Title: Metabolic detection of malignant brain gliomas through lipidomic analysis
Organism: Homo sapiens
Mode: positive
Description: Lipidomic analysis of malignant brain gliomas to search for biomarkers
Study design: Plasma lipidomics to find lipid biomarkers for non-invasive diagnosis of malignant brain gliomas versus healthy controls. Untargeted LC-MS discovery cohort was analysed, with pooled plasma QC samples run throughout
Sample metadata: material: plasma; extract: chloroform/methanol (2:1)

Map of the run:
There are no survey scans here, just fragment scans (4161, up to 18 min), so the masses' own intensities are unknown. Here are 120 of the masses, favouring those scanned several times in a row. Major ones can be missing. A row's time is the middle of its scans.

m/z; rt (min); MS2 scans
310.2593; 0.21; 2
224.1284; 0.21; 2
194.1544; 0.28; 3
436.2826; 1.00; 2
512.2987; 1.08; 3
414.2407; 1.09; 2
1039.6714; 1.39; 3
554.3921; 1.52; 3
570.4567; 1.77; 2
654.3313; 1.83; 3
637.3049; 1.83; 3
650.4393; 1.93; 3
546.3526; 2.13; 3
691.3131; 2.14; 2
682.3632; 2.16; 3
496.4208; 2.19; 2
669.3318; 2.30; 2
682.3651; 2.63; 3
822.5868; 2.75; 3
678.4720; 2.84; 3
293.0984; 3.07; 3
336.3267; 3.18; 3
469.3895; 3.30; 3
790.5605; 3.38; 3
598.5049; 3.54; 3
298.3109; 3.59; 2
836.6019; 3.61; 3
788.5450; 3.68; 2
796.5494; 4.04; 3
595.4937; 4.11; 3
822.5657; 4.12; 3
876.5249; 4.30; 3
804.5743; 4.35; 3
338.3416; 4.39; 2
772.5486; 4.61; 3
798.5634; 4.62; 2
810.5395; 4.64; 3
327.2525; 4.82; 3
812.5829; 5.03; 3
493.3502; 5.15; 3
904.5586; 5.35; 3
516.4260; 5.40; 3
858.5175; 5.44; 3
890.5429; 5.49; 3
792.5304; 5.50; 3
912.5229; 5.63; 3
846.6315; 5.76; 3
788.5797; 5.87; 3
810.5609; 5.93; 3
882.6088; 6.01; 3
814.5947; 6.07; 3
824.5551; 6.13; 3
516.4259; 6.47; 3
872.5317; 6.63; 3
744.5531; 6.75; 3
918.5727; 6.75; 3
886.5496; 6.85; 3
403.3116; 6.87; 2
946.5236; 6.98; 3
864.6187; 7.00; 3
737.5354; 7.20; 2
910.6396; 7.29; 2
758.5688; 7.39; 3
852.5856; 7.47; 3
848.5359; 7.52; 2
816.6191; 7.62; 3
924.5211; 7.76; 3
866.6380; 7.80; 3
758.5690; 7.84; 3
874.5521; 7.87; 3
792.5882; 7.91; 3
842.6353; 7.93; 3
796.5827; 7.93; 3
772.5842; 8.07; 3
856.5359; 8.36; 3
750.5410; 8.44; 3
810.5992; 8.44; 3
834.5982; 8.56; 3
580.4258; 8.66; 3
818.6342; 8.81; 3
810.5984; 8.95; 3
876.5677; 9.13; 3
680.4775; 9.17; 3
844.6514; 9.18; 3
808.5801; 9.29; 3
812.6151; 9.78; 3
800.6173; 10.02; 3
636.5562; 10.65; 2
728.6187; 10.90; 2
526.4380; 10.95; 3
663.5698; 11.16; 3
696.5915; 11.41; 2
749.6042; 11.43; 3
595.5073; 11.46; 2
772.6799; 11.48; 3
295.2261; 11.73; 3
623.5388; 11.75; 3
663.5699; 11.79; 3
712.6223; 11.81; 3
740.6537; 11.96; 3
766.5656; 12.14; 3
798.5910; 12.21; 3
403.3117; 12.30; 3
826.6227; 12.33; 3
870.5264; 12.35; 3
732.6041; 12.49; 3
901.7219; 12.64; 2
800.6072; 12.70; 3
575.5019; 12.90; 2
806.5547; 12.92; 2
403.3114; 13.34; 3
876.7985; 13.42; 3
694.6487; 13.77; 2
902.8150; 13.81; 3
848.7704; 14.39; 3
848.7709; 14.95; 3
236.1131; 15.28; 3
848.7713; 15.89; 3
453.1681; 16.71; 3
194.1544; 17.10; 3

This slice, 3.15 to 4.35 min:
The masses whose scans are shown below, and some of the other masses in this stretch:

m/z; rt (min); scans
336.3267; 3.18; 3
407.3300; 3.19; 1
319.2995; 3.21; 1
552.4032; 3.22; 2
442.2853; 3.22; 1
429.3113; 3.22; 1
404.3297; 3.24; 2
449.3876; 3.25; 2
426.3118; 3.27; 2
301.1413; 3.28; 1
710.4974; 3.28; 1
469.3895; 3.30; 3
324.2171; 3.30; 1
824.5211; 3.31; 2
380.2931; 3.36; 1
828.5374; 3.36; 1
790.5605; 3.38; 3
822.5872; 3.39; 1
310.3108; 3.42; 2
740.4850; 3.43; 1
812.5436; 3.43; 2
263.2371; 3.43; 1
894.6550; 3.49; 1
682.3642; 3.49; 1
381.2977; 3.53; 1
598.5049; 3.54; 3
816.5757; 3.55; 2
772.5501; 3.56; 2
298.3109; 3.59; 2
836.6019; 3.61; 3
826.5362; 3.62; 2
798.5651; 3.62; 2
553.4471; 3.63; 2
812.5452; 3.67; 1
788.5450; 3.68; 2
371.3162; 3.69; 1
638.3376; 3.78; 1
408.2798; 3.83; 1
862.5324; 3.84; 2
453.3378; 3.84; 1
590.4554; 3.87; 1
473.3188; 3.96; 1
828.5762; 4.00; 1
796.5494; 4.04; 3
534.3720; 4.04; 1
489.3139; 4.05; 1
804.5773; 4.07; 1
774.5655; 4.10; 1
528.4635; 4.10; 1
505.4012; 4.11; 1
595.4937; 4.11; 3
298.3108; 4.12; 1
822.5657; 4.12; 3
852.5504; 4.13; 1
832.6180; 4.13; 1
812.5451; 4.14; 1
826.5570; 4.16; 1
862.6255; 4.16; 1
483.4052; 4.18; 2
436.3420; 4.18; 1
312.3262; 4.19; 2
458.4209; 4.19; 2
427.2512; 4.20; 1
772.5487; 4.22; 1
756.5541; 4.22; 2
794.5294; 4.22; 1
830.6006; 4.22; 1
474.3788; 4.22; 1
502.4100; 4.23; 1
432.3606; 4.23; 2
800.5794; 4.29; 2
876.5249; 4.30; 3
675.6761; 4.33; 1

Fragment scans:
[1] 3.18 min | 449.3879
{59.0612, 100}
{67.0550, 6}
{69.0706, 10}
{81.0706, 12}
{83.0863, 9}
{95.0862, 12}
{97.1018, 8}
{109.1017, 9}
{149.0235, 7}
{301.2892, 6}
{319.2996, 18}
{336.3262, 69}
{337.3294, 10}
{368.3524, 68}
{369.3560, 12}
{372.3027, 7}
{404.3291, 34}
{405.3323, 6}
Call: Low-mass fragments fit 109.1017 C8H13+, 97.1018 C7H13+, 95.0862 C7H11+, 83.0863 C6H11+, 81.0706 C6H9+, 69.0706 C5H9+, 67.0550 C5H7+, 59.0612 C2H7N2+.

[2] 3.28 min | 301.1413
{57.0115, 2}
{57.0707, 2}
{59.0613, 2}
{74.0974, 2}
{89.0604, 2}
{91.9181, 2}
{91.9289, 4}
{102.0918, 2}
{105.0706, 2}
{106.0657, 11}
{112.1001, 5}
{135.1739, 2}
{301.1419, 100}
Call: Low-mass fragments fit 106.0657 C7H8N+, 105.0706 C8H9+, 89.0604 C4H9O2+, 74.0974 C4H12N+, 59.0613 C2H7N2+, 57.0707 C4H9+. Possible markers: 89.0604 (polyethylene glycol unit).

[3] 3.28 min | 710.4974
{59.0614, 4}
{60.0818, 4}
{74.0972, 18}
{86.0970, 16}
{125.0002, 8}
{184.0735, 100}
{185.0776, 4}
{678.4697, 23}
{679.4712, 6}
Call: Ion formula probably C36H73NO10P+. Estimated probability 0.81.
Peak formulas, by exact mass:
- 678.4697 C35H69NO9P+ (loss of CH4O)
- 125.0002 C2H6O4P+
- 86.0970 C5H12N+
- 74.0972 C4H12N+

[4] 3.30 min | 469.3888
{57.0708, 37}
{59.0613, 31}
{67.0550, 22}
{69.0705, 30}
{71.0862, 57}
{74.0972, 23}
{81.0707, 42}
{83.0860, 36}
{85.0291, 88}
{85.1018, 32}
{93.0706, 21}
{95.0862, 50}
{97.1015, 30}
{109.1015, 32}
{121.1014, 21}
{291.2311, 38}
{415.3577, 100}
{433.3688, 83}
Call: Precursor loses 2 H2O to 433.3688, 3 H2O to 415.3577. Low-mass fragments fit 121.1014 C9H13+, 109.1015 C8H13+, 97.1015 C7H13+, 95.0862 C7H11+, 93.0706 C7H9+, 85.1018 C6H13+, 85.0291 C4H5O2+, 83.0860 C6H11+, 81.0707 C6H9+, 74.0972 C4H12N+, 71.0862 C5H11+, 69.0705 C5H9+, 67.0550 C5H7+, 59.0613 C2H7N2+, 57.0708 C4H9+.

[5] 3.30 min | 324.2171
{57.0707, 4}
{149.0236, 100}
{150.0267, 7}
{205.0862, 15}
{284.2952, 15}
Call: Tentatively 2-O-(3-methylbutyl) 1-O-pentyl benzene-1,2-dicarboxylate, CCCCCOC(=O)c1ccccc1C(=O)OCCC(C)C or a related isomer (C18H26O4, [M+NH4]+). Estimated probability 0.51.
Peak formulas, by exact mass:
- 149.0236 C8H5O3+

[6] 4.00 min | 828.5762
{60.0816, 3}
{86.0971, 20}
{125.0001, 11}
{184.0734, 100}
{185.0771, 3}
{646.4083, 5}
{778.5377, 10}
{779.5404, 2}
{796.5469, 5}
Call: Ion formula probably C45H83NO10P+.
Peak formulas, by exact mass:
- 796.5469 C44H79NO9P+ (loss of CH4O)
- 778.5377 C44H77NO8P+
- 646.4083 C33H61NO9P+
- 125.0001 C2H6O4P+
- 86.0971 C5H12N+

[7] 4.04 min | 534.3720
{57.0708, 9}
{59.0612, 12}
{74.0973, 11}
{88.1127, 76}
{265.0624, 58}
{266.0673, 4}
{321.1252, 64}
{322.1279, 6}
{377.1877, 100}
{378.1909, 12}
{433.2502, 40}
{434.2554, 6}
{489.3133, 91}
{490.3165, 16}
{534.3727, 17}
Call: Low-mass fragments fit 88.1127 C5H14N+, 74.0973 C4H12N+, 59.0612 C2H7N2+, 57.0708 C4H9+.

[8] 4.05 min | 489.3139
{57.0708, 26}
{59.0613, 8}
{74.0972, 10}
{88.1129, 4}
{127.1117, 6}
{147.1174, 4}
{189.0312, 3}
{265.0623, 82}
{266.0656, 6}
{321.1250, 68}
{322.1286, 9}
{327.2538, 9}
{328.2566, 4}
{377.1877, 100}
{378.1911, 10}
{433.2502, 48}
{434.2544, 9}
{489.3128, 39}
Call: Ion C29H46O4P+, likely [M+H]+ of C29H45O4P; structure open. Estimated probability 0.95.
Peak formulas, by exact mass:
- 489.3128 C29H46O4P+ precursor
- 433.2502 C25H38O4P+ (loss of C4H8)
- 377.1877 C21H30O4P+
- 321.1250 C17H22O4P+
- 265.0623 C13H14O4P+
- 127.1117 C8H15O+
- 57.0708 C4H9+

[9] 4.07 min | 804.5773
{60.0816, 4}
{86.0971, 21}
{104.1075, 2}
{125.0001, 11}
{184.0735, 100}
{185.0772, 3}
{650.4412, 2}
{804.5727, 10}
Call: Ion formula probably C43H83NO10P+. Estimated probability 0.63.
Peak formulas, by exact mass:
- 804.5727 C43H83NO10P+ precursor
- 125.0001 C2H6O4P+
- 86.0971 C5H12N+
- 60.0816 C3H10N+

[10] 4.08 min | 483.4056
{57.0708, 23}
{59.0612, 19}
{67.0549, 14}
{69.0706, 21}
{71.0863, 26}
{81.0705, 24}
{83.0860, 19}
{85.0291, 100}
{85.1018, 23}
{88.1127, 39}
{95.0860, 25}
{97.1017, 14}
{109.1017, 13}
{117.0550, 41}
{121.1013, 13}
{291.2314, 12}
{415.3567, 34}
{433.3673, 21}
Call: Low-mass fragments fit 121.1013 C9H13+, 117.0550 C5H9O3+, 109.1017 C8H13+, 97.1017 C7H13+, 95.0860 C7H11+, 88.1127 C5H14N+, 85.1018 C6H13+, 85.0291 C4H5O2+, 83.0860 C6H11+, 81.0705 C6H9+, 71.0863 C5H11+, 69.0706 C5H9+, 67.0549 C5H7+, 59.0612 C2H7N2+, 57.0708 C4H9+.

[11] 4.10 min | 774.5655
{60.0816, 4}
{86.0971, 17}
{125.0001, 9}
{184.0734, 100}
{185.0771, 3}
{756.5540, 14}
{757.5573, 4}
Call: Ion C42H81NO9P+, likely [M+H]+ of C42H80NO9P; structure open. Estimated probability 0.86.
Peak formulas, by exact mass:
- 756.5540 C42H79NO8P+ (loss of H2O)
- 125.0001 C2H6O4P+
- 86.0971 C5H12N+

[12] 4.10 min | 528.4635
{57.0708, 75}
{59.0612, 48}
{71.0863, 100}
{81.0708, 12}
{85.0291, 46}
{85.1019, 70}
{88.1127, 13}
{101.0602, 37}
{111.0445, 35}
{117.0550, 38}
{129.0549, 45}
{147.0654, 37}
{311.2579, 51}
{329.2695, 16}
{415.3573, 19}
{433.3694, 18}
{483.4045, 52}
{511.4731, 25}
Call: Formula candidates: C31H62NO5+ 0.68. Assuming C31H62NO5+: assigned product ions: 483.4045 C29H55O5+, 433.3694 C28H49O3+, 415.3573 C28H47O2+, 329.2695 C19H37O4+, 311.2579 C19H35O3+, 147.0654 C6H11O4+, 129.0549 C6H9O3+, 117.0550 C5H9O3+, 111.0445 C6H7O2+, 101.0602 C5H9O2+, 85.1019 C6H13+, 85.0291 C4H5O2+, 81.0708 C6H9+, 71.0863 C5H11+, 57.0708 C4H9+.

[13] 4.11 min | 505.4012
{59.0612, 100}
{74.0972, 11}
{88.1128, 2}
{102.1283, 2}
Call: Low-mass fragments fit 74.0972 C4H12N+, 59.0612 C2H7N2+. Formula candidates: C30H53N2O4+ 0.20.

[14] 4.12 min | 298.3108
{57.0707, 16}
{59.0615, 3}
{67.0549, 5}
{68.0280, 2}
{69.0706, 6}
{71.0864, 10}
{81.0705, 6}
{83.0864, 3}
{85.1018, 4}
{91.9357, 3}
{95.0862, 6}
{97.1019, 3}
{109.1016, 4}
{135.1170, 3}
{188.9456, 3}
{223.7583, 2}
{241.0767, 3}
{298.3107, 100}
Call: The ion is C19H40NO+. Estimated probability 1.00.
Peak formulas, by exact mass:
- 298.3107 C19H40NO+ precursor
- 135.1170 C10H15+
- 109.1016 C8H13+
- 97.1019 C7H13+
- 95.0862 C7H11+
- 85.1018 C6H13+
- 83.0864 C6H11+
- 81.0705 C6H9+
- 71.0864 C5H11+
- 69.0706 C5H9+
- 67.0549 C5H7+
- 57.0707 C4H9+

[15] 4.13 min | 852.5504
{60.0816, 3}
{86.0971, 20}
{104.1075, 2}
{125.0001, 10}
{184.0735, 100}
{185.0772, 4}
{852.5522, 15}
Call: [M+H]+ of PC 42:11, C50H78NO8P (rule-based lipid annotation).
Peak formulas, by exact mass:
- 852.5522 C50H79NO8P+ precursor
- 125.0001 C2H6O4P+
- 86.0971 C5H12N+

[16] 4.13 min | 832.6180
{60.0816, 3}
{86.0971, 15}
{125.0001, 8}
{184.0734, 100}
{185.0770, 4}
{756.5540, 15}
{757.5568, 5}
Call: The ion is best explained as C49H87NO7P+.
Peak formulas, by exact mass:
- 756.5540 C46H77O6P+•
- 125.0001 C2H6O4P+
- 86.0971 C5H12N+

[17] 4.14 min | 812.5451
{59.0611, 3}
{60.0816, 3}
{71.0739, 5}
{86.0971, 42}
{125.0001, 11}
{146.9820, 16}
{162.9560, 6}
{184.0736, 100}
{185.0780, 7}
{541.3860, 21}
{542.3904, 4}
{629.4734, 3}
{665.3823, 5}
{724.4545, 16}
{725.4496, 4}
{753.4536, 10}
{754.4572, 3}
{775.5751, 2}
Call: The ion is C44H79NO10P+. Estimated probability 0.97.
Peak formulas, by exact mass:
- 724.4545 C39H67NO9P+ (loss of C5H12O)
- 541.3860 C27H58O8P+
- 125.0001 C2H6O4P+
- 86.0971 C5H12N+

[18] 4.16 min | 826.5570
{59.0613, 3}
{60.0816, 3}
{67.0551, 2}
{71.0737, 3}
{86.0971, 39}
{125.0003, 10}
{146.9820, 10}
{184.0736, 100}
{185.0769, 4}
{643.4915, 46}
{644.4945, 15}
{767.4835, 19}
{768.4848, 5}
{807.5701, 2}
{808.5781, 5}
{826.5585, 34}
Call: Precursor loses C3H9N to 767.4835. Low-mass fragments fit 86.0971 C5H12N+.

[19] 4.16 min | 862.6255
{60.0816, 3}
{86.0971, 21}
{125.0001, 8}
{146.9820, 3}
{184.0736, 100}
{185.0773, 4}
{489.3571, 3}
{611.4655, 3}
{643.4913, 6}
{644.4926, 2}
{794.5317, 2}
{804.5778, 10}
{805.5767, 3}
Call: Ion C50H89NO8P+, likely [M+H]+ of C50H88NO8P; structure open. Estimated probability 0.91.
Peak formulas, by exact mass:
- 125.0001 C2H6O4P+
- 86.0971 C5H12N+

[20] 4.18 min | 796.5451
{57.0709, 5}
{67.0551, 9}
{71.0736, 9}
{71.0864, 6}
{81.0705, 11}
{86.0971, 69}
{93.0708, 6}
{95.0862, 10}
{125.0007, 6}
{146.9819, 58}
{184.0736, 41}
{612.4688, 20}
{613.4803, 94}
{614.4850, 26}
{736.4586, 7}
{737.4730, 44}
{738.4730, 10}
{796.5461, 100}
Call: Appears at about the same time as scan 11, and together they fit one molecule, C42H80NO9P, as [M+H]+ there and [M+Na]+ here. Probably PC 34:2;O, C42H80NO9P, as [M+Na]+. Estimated probability 0.83.
Peak formulas, by exact mass:
- 796.5461 C42H80NNaO9P+ precursor
- 738.4730 C38H70NNaO9P+ (loss of C4H10)
- 737.4730 C39H71NaO9P+ (loss of C3H9N)
- 146.9819 C2H5NaO4P+
- 95.0862 C7H11+
- 93.0708 C7H9+
- 86.0971 C5H12N+
- 81.0705 C6H9+
- 71.0864 C5H11+
- 67.0551 C5H7+
- 57.0709 C4H9+

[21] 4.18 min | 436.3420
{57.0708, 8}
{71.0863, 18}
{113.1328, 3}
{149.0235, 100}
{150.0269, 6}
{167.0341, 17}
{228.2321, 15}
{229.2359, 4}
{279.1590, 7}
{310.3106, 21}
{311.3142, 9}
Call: The ion is C26H46NO4+. Estimated probability 1.00.
Peak formulas, by exact mass:
- 310.3106 C20H40NO+
- 279.1590 C16H23O4+
- 228.2321 C14H30NO+
- 167.0341 C8H7O4+
- 149.0235 C8H5O3+
- 71.0863 C5H11+
- 57.0708 C4H9+

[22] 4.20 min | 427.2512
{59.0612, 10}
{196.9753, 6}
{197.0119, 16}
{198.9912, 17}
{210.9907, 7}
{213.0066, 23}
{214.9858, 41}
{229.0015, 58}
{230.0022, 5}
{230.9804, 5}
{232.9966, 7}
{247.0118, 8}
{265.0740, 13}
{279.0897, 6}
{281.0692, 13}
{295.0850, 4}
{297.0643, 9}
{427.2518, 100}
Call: Low-mass fragments fit 59.0612 C2H7N2+.

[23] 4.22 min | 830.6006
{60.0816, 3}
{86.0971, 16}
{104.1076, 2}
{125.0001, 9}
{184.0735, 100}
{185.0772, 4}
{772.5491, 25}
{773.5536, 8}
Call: Ion formula probably C49H85NO7P+. Estimated probability 0.49.
Peak formulas, by exact mass:
- 772.5491 C46H77O7P+•
- 125.0001 C2H6O4P+
- 86.0971 C5H12N+

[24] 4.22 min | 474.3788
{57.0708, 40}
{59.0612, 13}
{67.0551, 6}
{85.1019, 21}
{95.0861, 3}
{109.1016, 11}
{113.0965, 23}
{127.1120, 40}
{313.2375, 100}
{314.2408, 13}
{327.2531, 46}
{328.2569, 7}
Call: Ion C26H52NO6+, likely [M+NH4]+ of C26H48O6; structure open. Estimated probability 1.00.
Peak formulas, by exact mass:
- 327.2531 C19H35O4+
- 313.2375 C18H33O4+
- 127.1120 C8H15O+
- 113.0965 C7H13O+
- 109.1016 C8H13+
- 85.1019 C6H13+
- 67.0551 C5H7+
- 57.0708 C4H9+

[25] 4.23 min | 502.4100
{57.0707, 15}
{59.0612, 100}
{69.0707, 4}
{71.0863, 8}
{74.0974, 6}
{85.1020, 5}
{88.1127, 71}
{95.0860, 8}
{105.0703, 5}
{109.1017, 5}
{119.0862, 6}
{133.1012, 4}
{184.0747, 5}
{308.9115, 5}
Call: Low-mass fragments fit 119.0862 C9H11+, 109.1017 C8H13+, 95.0860 C7H11+, 88.1127 C5H14N+, 74.0974 C4H12N+, 71.0863 C5H11+, 59.0612 C2H7N2+, 57.0707 C4H9+.

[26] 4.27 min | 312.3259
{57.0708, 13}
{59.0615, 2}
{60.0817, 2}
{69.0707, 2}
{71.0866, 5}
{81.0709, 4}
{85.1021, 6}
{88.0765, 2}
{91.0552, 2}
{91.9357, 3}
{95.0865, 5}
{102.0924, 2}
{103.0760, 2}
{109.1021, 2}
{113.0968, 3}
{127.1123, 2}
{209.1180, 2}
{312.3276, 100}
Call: Ion C20H42NO+, likely [M+H]+ of C20H41NO; structure open. Estimated probability 0.94.
Peak formulas, by exact mass:
- 312.3276 C20H42NO+ precursor
- 127.1123 C8H15O+
- 113.0968 C7H13O+
- 109.1021 C8H13+
- 102.0924 C5H12NO+
- 95.0865 C7H11+
- 88.0765 C4H10NO+
- 85.1021 C6H13+
- 81.0709 C6H9+
- 71.0866 C5H11+
- 69.0707 C5H9+
- 60.0817 C3H10N+
- 57.0708 C4H9+
Candidates for C20H41NO [M+H]+, with the chance of each:
- N,N-dimethyloctadecanamide, CCCCCCCCCCCCCCCCCC(=O)N(C)C (0.26)
- something else (0.74)

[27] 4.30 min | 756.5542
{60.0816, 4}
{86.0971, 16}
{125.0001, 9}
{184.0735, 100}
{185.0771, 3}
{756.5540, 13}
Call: Level 3: PC 34:3 | C42H78NO8P | [M+H]+.
Peak formulas, by exact mass:
- 756.5540 C42H79NO8P+ precursor
- 125.0001 C2H6O4P+
- 86.0971 C5H12N+

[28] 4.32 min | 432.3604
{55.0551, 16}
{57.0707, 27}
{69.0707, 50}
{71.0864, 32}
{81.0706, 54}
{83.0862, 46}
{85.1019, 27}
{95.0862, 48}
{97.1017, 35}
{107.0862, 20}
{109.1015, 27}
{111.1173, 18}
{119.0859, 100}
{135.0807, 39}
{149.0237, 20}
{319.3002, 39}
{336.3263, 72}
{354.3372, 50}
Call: Low-mass fragments fit 119.0859 C9H11+, 111.1173 C8H15+, 109.1015 C8H13+, 107.0862 C8H11+, 97.1017 C7H13+, 95.0862 C7H11+, 85.1019 C6H13+, 83.0862 C6H11+, 81.0706 C6H9+, 71.0864 C5H11+, 69.0707 C5H9+, 57.0707 C4H9+, 55.0551 C4H7+.

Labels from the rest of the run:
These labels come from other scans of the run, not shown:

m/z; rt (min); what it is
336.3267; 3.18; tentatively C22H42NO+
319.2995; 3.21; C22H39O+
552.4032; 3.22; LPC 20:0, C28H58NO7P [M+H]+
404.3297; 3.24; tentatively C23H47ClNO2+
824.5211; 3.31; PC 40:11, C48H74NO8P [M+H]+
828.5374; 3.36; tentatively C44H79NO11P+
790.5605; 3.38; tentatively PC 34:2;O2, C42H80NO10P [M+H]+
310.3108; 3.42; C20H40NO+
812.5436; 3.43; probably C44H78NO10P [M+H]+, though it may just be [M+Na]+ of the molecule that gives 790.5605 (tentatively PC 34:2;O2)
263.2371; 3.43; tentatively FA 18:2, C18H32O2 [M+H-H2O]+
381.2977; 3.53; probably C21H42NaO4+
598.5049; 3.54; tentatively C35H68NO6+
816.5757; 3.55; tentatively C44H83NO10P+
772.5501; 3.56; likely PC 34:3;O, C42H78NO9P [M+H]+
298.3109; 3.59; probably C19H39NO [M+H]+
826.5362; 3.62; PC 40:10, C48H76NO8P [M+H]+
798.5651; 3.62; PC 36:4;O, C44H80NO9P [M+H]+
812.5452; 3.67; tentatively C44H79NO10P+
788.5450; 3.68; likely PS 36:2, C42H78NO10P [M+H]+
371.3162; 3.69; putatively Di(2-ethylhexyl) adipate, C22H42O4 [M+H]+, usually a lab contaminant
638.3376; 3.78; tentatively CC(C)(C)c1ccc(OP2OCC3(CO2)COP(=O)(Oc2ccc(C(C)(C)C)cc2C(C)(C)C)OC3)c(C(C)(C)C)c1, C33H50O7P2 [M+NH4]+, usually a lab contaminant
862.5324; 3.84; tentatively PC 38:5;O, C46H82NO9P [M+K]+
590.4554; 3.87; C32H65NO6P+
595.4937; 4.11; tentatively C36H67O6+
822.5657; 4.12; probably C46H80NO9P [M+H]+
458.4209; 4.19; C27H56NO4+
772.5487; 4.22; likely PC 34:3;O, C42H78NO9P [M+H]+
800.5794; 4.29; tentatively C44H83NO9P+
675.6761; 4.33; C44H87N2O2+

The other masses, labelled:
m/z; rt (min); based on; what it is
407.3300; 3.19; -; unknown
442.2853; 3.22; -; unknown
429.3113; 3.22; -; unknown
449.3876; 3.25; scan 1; unknown
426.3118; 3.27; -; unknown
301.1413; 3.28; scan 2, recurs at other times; unknown (perhaps background, or a peak's tail)
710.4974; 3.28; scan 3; tentatively C36H73NO10P+
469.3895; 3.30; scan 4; unknown
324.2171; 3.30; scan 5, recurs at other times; tentatively 2-O-(3-methylbutyl) 1-O-pentyl benzene-1,2-dicarboxylate or an isomer, C18H26O4 [M+NH4]+, usually a lab contaminant (perhaps background, or a peak's tail)
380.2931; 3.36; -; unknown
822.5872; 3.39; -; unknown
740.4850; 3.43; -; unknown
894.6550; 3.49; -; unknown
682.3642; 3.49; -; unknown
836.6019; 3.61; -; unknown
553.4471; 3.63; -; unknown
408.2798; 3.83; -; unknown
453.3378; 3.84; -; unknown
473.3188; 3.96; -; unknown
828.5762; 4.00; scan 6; tentatively C45H83NO10P+
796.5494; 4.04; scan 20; likely PC 34:2;O, C42H80NO9P [M+Na]+
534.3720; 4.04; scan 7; unknown
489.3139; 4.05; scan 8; probably C29H45O4P [M+H]+
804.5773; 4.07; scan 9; tentatively C43H83NO10P+
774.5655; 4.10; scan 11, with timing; probably [M+H]+ of the molecule that gives 796.5494 (likely PC 34:2;O)
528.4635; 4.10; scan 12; unknown
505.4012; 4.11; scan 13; unknown
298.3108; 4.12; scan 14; C19H40NO+
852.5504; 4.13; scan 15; PC 42:11, C50H78NO8P [M+H]+
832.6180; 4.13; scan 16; C49H87NO7P+
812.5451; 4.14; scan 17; C44H79NO10P+
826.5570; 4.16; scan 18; unknown
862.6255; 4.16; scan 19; probably C50H88NO8P [M+H]+
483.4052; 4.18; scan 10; unknown
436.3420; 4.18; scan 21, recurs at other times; C26H46NO4+ (perhaps background, or a peak's tail)
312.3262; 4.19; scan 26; probably C20H41NO [M+H]+
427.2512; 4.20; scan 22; unknown
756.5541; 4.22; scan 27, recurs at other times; PC 34:3, C42H78NO8P [M+H]+ (perhaps background, or a peak's tail)
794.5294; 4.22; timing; probably [M+Na]+ of the molecule that gives 772.5487 (likely PC 34:3;O)
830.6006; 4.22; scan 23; tentatively C49H85NO7P+
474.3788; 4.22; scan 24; probably C26H48O6 [M+NH4]+
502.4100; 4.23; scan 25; unknown
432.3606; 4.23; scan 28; unknown
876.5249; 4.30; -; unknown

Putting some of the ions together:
- At 4.04 min, 2 masses probably come from one molecule, likely PC 34:2;O (C42H80NO9P): 796.5494 [M+Na]+ and 774.5655 [M+H]+.
- At 4.22 min, 2 masses probably come from one molecule, likely PC 34:3;O (C42H78NO9P): 772.5487 [M+H]+ and 794.5294 [M+Na]+.